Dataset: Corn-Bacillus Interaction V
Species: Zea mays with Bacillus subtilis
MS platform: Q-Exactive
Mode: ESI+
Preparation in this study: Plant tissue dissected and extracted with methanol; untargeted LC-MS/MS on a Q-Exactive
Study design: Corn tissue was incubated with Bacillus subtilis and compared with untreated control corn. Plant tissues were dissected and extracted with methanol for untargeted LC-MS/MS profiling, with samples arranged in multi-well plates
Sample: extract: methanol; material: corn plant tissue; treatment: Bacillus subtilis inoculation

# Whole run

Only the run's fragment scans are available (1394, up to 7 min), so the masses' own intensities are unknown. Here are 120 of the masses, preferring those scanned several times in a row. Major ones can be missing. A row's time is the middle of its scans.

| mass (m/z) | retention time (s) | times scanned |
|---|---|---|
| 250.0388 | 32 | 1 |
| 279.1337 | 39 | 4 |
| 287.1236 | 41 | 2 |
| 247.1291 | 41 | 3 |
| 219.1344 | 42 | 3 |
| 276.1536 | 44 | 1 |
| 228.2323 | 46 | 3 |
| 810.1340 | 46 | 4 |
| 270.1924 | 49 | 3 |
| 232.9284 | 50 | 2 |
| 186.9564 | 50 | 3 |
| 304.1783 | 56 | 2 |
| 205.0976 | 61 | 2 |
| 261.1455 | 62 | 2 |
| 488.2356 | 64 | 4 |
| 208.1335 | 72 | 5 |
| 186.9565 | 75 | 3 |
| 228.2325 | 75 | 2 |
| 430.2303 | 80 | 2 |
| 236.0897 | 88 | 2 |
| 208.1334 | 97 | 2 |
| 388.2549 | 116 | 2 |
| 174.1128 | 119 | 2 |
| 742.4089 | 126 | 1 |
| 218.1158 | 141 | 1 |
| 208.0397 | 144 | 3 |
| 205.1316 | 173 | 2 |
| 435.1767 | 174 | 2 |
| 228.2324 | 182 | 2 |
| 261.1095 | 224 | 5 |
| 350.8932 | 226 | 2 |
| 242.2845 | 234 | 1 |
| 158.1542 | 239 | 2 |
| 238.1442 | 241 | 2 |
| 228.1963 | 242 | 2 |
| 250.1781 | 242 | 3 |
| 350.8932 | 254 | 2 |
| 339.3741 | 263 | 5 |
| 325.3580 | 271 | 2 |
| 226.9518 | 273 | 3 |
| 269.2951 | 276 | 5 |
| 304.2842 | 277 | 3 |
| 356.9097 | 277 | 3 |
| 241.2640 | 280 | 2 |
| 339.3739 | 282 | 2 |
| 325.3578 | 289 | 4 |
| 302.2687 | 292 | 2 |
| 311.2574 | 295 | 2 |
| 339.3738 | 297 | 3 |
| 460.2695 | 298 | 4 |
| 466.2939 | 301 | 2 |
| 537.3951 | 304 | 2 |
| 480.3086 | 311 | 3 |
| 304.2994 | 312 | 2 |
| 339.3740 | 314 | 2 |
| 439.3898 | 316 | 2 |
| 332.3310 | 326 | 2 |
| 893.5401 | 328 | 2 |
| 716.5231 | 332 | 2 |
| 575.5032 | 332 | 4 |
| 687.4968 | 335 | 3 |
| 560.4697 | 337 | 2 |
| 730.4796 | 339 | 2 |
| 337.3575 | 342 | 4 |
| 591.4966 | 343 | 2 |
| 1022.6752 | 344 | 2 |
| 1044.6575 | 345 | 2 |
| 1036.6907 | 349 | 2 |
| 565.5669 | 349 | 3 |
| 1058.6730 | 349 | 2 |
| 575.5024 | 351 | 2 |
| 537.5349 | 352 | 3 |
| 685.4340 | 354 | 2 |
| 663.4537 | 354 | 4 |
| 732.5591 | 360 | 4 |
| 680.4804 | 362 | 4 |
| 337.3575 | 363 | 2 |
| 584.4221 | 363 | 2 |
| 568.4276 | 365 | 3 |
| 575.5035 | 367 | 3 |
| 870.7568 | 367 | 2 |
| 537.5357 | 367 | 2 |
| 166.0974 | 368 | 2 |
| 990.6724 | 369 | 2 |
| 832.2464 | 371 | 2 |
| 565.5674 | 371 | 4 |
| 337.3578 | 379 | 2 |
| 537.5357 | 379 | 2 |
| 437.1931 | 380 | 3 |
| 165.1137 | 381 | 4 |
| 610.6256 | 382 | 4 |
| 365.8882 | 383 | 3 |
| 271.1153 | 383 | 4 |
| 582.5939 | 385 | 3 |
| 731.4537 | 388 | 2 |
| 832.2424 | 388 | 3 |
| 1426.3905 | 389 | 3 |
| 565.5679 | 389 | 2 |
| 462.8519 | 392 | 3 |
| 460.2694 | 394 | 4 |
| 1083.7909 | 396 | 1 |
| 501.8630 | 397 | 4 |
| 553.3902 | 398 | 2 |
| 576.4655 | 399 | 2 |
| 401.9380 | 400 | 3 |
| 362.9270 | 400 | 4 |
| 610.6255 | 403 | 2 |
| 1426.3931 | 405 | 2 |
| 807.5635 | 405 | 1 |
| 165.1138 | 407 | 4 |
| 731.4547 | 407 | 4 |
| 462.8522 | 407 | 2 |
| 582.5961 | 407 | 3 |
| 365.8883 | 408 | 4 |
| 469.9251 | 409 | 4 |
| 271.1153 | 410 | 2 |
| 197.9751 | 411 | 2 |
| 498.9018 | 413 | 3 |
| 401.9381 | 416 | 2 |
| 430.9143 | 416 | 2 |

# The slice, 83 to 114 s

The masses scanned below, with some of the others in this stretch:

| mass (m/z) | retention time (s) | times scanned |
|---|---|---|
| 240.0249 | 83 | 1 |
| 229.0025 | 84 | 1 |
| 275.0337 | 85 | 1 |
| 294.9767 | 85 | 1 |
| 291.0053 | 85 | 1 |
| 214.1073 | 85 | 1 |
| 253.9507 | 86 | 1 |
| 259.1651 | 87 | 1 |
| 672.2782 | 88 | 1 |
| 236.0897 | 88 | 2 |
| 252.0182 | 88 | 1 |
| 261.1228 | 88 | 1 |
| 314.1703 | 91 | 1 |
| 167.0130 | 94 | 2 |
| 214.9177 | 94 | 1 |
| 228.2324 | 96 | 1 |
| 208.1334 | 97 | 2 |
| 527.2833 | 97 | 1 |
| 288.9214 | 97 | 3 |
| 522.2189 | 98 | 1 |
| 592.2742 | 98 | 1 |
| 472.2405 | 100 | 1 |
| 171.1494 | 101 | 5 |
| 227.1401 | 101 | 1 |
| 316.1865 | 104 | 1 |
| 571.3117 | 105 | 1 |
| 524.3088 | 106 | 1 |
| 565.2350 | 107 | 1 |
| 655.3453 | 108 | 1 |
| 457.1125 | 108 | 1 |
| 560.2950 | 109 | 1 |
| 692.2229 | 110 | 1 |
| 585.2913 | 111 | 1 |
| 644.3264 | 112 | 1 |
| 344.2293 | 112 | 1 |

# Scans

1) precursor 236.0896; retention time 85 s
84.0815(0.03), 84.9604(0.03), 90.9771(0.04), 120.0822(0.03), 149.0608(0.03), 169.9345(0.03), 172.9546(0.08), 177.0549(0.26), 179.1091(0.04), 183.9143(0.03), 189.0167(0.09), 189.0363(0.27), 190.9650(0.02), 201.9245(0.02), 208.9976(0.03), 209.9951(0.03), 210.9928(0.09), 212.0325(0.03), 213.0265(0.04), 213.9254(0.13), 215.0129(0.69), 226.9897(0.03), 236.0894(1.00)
Composition C10H15NNaO4+; not identified further. This ion alone may not settle the call.

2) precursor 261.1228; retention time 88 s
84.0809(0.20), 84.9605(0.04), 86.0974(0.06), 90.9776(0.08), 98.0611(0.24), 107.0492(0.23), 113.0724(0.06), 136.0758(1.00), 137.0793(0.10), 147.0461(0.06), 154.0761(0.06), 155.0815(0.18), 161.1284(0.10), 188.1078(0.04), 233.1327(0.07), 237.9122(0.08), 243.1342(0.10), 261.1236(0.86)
Likely cyclo(tyrosyl-prolyl), O=C1NC(Cc2ccc(O)cc2)C(=O)N2CCCC12 or a close isomer (C14H16N2O3, [M+H]+). A better scan would help confirm this. Estimated probability 0.75.
Peaks: 261.1236 precursor; 188.1078 C12H14NO+; 155.0815 C7H11N2O2+; 136.0758 C8H10NO+; 107.0492 C7H7O+; 86.0974 C5H12N+; 84.0809 C5H10N+

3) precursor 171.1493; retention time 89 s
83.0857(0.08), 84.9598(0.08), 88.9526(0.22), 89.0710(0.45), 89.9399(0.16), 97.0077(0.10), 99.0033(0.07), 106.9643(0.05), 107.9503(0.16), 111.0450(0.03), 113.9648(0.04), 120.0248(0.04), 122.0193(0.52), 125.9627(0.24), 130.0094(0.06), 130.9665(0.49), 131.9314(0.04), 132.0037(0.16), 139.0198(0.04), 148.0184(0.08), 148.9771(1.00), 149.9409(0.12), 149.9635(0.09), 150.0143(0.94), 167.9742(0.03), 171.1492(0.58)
Tentative composition C9H19N2O+. May be an in-source fragment. Much of the strong signal is not assigned to this ion.

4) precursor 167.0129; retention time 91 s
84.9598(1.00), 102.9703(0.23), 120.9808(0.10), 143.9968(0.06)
Reads as inorganic or metal-containing ion. Estimated probability 0.80.

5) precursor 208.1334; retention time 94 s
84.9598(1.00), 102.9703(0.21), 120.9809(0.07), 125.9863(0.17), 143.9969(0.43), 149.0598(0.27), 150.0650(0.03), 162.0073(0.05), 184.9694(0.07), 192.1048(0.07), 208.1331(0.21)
Tentative composition C12H18NO2+. Much of the strong signal is not assigned to this ion.

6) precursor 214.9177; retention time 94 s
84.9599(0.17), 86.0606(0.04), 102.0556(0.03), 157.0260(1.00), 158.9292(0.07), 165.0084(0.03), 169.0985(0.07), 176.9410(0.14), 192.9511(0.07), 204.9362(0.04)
Reads as inorganic or metal-containing ion. Estimated probability 0.80.

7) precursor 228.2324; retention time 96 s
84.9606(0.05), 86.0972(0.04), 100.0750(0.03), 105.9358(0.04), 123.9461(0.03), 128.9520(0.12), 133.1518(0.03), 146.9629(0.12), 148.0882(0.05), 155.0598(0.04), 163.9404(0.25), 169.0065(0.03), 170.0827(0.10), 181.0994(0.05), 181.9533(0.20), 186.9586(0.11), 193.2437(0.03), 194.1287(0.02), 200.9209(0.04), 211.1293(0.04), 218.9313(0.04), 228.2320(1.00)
Reads as inorganic or metal-containing ion. Estimated probability 0.80.

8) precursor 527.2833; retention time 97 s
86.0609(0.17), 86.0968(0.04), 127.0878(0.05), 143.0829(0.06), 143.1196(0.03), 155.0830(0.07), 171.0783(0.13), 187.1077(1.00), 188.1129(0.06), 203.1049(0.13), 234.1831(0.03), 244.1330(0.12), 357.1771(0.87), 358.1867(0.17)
C23H39N6O8+; most likely C23H38N6O8 as [M+H]+. No structure assigned. Estimated probability 0.97.
Chance of each structure for C23H38N6O8 [M+H]+: CC(C)CC(NC(=O)CN)C(=O)N1CC(O)CC1C(=O)NCC(=O)N1CCCC1C(=O)NC(C)C(=O)O (in silico) 8%; CCC(C)C(NC(=O)CN)C(=O)N1CC(O)CC1C(=O)NCC(=O)N1CCCC1C(=O)NC(C)C(=O)O (in silico) 4%; other 88%
Peaks: 358.1867 C17H28NO7+; 357.1771 C15H25N4O6+; 244.1330 C15H18NO2+; 203.1049 C9H11N6+; 187.1077 C8H15N2O3+; 171.0783 C10H9N3+•; 86.0609 C4H8NO+

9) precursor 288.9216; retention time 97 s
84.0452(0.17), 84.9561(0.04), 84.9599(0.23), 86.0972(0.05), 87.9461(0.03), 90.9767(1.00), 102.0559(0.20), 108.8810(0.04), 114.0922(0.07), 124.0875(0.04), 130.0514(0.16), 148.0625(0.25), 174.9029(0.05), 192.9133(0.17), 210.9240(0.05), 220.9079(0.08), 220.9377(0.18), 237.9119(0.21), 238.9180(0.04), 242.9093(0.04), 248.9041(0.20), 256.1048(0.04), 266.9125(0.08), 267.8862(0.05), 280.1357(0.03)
Reads as inorganic or metal-containing ion. Estimated probability 0.65.

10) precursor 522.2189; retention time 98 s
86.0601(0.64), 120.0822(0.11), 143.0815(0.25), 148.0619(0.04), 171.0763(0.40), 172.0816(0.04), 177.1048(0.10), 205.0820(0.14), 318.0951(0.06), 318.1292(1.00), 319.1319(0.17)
C23H32N5O9+; most likely C23H31N5O9 as [M+H]+. No structure assigned. Estimated probability 0.98.
Chance of each structure for C23H31N5O9 [M+H]+: NCC(=O)NC(Cc1ccccc1)C(=O)N1CC(O)CC1C(=O)NCC(=O)NC(CCC(=O)O)C(=O)O (in silico) 20%; other 80%
Peaks: 318.1292 C12H20N3O7+; 205.0820 C7H13N2O5+; 171.0763 C7H11N2O3+; 143.0815 C6H11N2O2+; 86.0601 C4H8NO+

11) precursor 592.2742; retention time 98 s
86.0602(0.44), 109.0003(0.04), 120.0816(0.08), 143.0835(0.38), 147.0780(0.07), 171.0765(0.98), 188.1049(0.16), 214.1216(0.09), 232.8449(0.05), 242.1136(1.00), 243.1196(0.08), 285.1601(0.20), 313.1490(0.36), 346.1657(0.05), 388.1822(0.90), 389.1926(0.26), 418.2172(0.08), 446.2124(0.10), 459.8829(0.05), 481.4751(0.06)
C26H38N7O9+; most likely C26H37N7O9 as [M+H]+. No structure assigned. Estimated probability 0.79.
Chance of each structure for C26H37N7O9 [M+H]+: CC(NC(=O)CNC(=O)C1CC(O)CN1C(=O)C(Cc1ccccc1)NC(=O)CN)C(=O)NC(C)C(=O)NCC(=O)O (in silico) 15%; other 85%
Peaks: 446.2124 C19H32N3O9+; 388.1822 C15H26N5O7+; 346.1657 C19H24NO5+; 313.1490 C12H25O9+; 285.1601 C17H21N2O2+; 242.1136 C10H16N3O4+; 171.0765 C7H11N2O3+; 120.0816 C8H10N+; 86.0602 C4H8NO+

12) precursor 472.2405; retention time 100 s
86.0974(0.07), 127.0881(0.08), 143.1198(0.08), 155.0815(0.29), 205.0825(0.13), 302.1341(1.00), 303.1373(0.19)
C20H34N5O8+; most likely C20H33N5O8 as [M+H]+. No structure assigned. Estimated probability 0.98.
Chance of each structure for C20H33N5O8 [M+H]+: CCC(C)C(NC(=O)CN)C(=O)N1CCCC1C(=O)NCC(=O)NC(CCC(=O)O)C(=O)O (in silico) 5%; CC(C)CC(NC(=O)CN)C(=O)N1CCCC1C(=O)NCC(=O)NC(CCC(=O)O)C(=O)O (in silico) 5%; other 90%
Peaks: 302.1341 C12H20N3O6+; 205.0825 C7H13N2O5+; 155.0815 C7H11N2O2+; 86.0974 C5H12N+

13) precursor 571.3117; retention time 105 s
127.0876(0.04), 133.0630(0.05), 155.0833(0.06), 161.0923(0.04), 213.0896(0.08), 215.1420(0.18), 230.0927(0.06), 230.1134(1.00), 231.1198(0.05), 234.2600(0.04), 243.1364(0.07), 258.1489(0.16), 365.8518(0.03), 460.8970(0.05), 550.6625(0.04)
C25H43N6O9+; most likely C25H42N6O9 as [M+H]+. No structure assigned. Estimated probability 0.94.
Chance of each structure for C25H42N6O9 [M+H]+: CCC(C)C(NC(=O)C(N)CCC(=O)O)C(=O)NC(C(=O)N1CCCC1C(=O)NC(CC(N)=O)C(=O)O)C(C)C 49%; other 51%
Peaks: 258.1489 C16H20NO2+; 230.1134 C9H16N3O4+; 230.0927 C12H12N3O2+; 215.1420 C13H17N3+•; 161.0923 C6H13N2O3+; 127.0876 C6H11N2O+

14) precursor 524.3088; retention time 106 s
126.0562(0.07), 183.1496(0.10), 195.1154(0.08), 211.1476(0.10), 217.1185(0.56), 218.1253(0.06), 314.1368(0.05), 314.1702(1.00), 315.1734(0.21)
C25H42N5O7+; most likely C25H41N5O7 as [M+H]+. No structure assigned. Estimated probability 0.98. Class: Polypeptides.
Chance of each structure for C25H41N5O7 [M+H]+: CCC(C)C(NC(=O)C1CCCN1)C(=O)N1CCCC1C(=O)N1CCCC1C(=O)NC(C(=O)O)C(C)O (in silico) 16%; CC(C)CC(NC(=O)C1CCCN1)C(=O)N1CCCC1C(=O)N1CCCC1C(=O)NC(C(=O)O)C(C)O (in silico) 8%; other 76%
Peaks: 314.1702 C14H24N3O5+; 218.1253 C7H16N5O3+; 217.1185 C9H17N2O4+; 211.1476 C16H19+; 183.1496 C10H19N2O+

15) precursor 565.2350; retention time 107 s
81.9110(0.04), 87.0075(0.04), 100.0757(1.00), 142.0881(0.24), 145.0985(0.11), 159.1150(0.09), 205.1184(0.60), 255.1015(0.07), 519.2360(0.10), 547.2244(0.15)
Level 3: C22H36N4O13 | [M+H]+ | Aerobactin or isomer | O=C(O)C(CCCCN(O)C(C)=O)NC(=O)CC(O)(CC(=O)NC(CCCCN(O)C(C)=O)C(=O)O)C(=O)O.
Peaks: 547.2244 C22H35N4O12+; 255.1015 C16H15O3+; 205.1184 C8H17N2O4+; 100.0757 C5H10NO+

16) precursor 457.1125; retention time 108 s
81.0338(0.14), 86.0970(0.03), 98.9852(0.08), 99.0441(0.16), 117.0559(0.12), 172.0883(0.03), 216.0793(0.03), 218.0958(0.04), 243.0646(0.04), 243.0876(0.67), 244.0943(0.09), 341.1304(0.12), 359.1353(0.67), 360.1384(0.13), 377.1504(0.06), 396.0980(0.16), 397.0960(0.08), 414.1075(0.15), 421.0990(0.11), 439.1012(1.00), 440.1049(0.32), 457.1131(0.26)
Tentative: flavin mononucleotide (C17H21N4O9P, [M+H]+), Cc1cc2nc3c(=O)[nH]c(=O)nc-3n(CC(O)C(O)C(O)COP(=O)(O)O)c2cc1C, or a close isomer.
Peaks: 457.1131 precursor; 439.1012 C17H20N4O8P+; 414.1075 C16H21N3O8P+; 359.1353 C17H19N4O5+; 216.0793 C9H15NO3P+; 99.0441 C5H7O2+; 81.0338 C5H5O+

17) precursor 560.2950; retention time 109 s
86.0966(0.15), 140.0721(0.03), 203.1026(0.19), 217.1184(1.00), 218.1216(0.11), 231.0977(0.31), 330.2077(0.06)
C24H42N5O10+; most likely C24H41N5O10 as [M+H]+. No structure assigned. Estimated probability 0.99. Class: Polypeptides.
Chance of each structure for C24H41N5O10 [M+H]+: CCC(C)C(NC(=O)C(CCC(=O)O)NC(=O)C(N)C(C)O)C(=O)N1CCCC1C(=O)NC(C(=O)O)C(C)O (in silico) 12%; CC(C)CC(NC(=O)C(CCC(=O)O)NC(=O)C(N)C(C)O)C(=O)N1CCCC1C(=O)NC(C(=O)O)C(C)O (in silico) 7%; other 81%
Peaks: 330.2077 C20H28NO3+; 231.0977 C9H15N2O5+; 217.1184 C9H17N2O4+; 203.1026 C8H15N2O4+; 86.0966 C5H12N+

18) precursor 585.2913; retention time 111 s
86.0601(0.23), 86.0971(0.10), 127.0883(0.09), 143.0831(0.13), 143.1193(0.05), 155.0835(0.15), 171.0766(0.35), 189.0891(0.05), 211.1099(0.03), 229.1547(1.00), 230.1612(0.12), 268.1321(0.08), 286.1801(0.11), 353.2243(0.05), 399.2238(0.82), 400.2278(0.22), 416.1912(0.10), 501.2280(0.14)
C25H41N6O10+; most likely C25H40N6O10 as [M+H]+. No structure assigned. Estimated probability 0.73.
Peaks: 416.1912 C19H30NO9+; 353.2243 C22H29N2O2+; 286.1801 C18H24NO2+; 230.1612 C9H20N5O2+; 229.1547 C11H21N2O3+; 189.0891 C8H9N6+; 171.0766 C7H11N2O3+; 86.0971 C5H12N+; 86.0601 C4H8NO+

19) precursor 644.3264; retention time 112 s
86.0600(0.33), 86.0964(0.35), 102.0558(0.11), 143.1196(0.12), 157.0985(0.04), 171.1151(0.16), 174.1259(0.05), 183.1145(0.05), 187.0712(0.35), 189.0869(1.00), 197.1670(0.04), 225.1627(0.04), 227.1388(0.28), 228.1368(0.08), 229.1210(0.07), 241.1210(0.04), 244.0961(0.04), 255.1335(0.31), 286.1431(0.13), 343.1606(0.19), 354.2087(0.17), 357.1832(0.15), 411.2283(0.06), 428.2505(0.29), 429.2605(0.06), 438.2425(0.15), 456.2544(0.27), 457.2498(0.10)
C27H46N7O11+; most likely C27H45N7O11 as [M+H]+. No structure assigned. Estimated probability 0.91.
Peaks: 457.2498 C17H37N4O10+; 456.2544 C18H38N3O10+; 411.2283 C24H31N2O4+; 354.2087 C11H28N7O6+; 286.1431 C17H20NO3+; 255.1335 C12H19N2O4+; 244.0961 C14H14NO3+; 227.1388 C11H19N2O3+; 189.0869 C7H13N2O4+; 187.0712 C7H11N2O4+; 102.0558 C4H8NO2+; 86.0964 C5H12N+; 86.0600 C4H8NO+

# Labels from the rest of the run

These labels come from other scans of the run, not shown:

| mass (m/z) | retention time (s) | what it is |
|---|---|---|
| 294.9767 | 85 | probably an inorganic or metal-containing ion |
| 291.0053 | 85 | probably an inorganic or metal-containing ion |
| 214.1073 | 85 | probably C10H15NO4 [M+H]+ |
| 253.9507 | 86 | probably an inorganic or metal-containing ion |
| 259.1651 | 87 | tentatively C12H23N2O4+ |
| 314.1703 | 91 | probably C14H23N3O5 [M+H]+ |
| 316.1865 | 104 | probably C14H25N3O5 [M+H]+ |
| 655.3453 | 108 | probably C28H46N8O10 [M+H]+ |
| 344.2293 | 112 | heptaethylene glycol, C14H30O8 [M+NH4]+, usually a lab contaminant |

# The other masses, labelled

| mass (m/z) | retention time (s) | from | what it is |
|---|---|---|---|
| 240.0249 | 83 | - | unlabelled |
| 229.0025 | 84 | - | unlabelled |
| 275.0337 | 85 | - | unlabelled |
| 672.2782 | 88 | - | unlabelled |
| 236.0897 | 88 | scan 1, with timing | probably [M+Na]+ of the molecule that gives 214.1073 (C10H15NO4) |
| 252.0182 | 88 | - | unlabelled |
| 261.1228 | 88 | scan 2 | likely cyclo(tyrosyl-prolyl) or an isomer, C14H16N2O3 [M+H]+ |
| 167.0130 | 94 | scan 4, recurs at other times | probably an inorganic or metal-containing ion (perhaps background, or a peak's tail) |
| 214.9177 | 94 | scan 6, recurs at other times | probably an inorganic or metal-containing ion (perhaps background, or a peak's tail) |
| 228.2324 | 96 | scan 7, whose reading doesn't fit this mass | unlabelled |
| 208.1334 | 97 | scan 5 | tentatively C12H18NO2+ (the spectrum may be mixed) |
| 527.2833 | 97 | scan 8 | probably C23H38N6O8 [M+H]+ |
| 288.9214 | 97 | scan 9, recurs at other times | probably an inorganic or metal-containing ion (perhaps background, or a peak's tail) |
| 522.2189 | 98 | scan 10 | probably C23H31N5O9 [M+H]+ |
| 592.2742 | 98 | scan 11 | probably C26H37N7O9 [M+H]+ |
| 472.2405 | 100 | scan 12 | probably C20H33N5O8 [M+H]+ |
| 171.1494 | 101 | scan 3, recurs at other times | tentatively C9H19N2O+ (the spectrum may be mixed) (perhaps background, or a peak's tail) |
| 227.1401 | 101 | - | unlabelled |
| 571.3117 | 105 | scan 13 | probably C25H42N6O9 [M+H]+ |
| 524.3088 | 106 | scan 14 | probably C25H41N5O7 [M+H]+ |
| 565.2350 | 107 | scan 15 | tentatively Aerobactin or an isomer, C22H36N4O13 [M+H]+ |
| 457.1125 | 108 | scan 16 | tentatively flavin mononucleotide or an isomer, C17H21N4O9P [M+H]+ |
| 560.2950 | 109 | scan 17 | probably C24H41N5O10 [M+H]+ |
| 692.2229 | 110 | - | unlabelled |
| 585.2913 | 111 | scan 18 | probably C25H40N6O10 [M+H]+ |
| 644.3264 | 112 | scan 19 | probably C27H45N7O11 [M+H]+ |

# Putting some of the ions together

- At 85 s, 2 masses probably come from one molecule, C10H15NO4: 214.1073 [M+H]+ and 236.0897 [M+Na]+.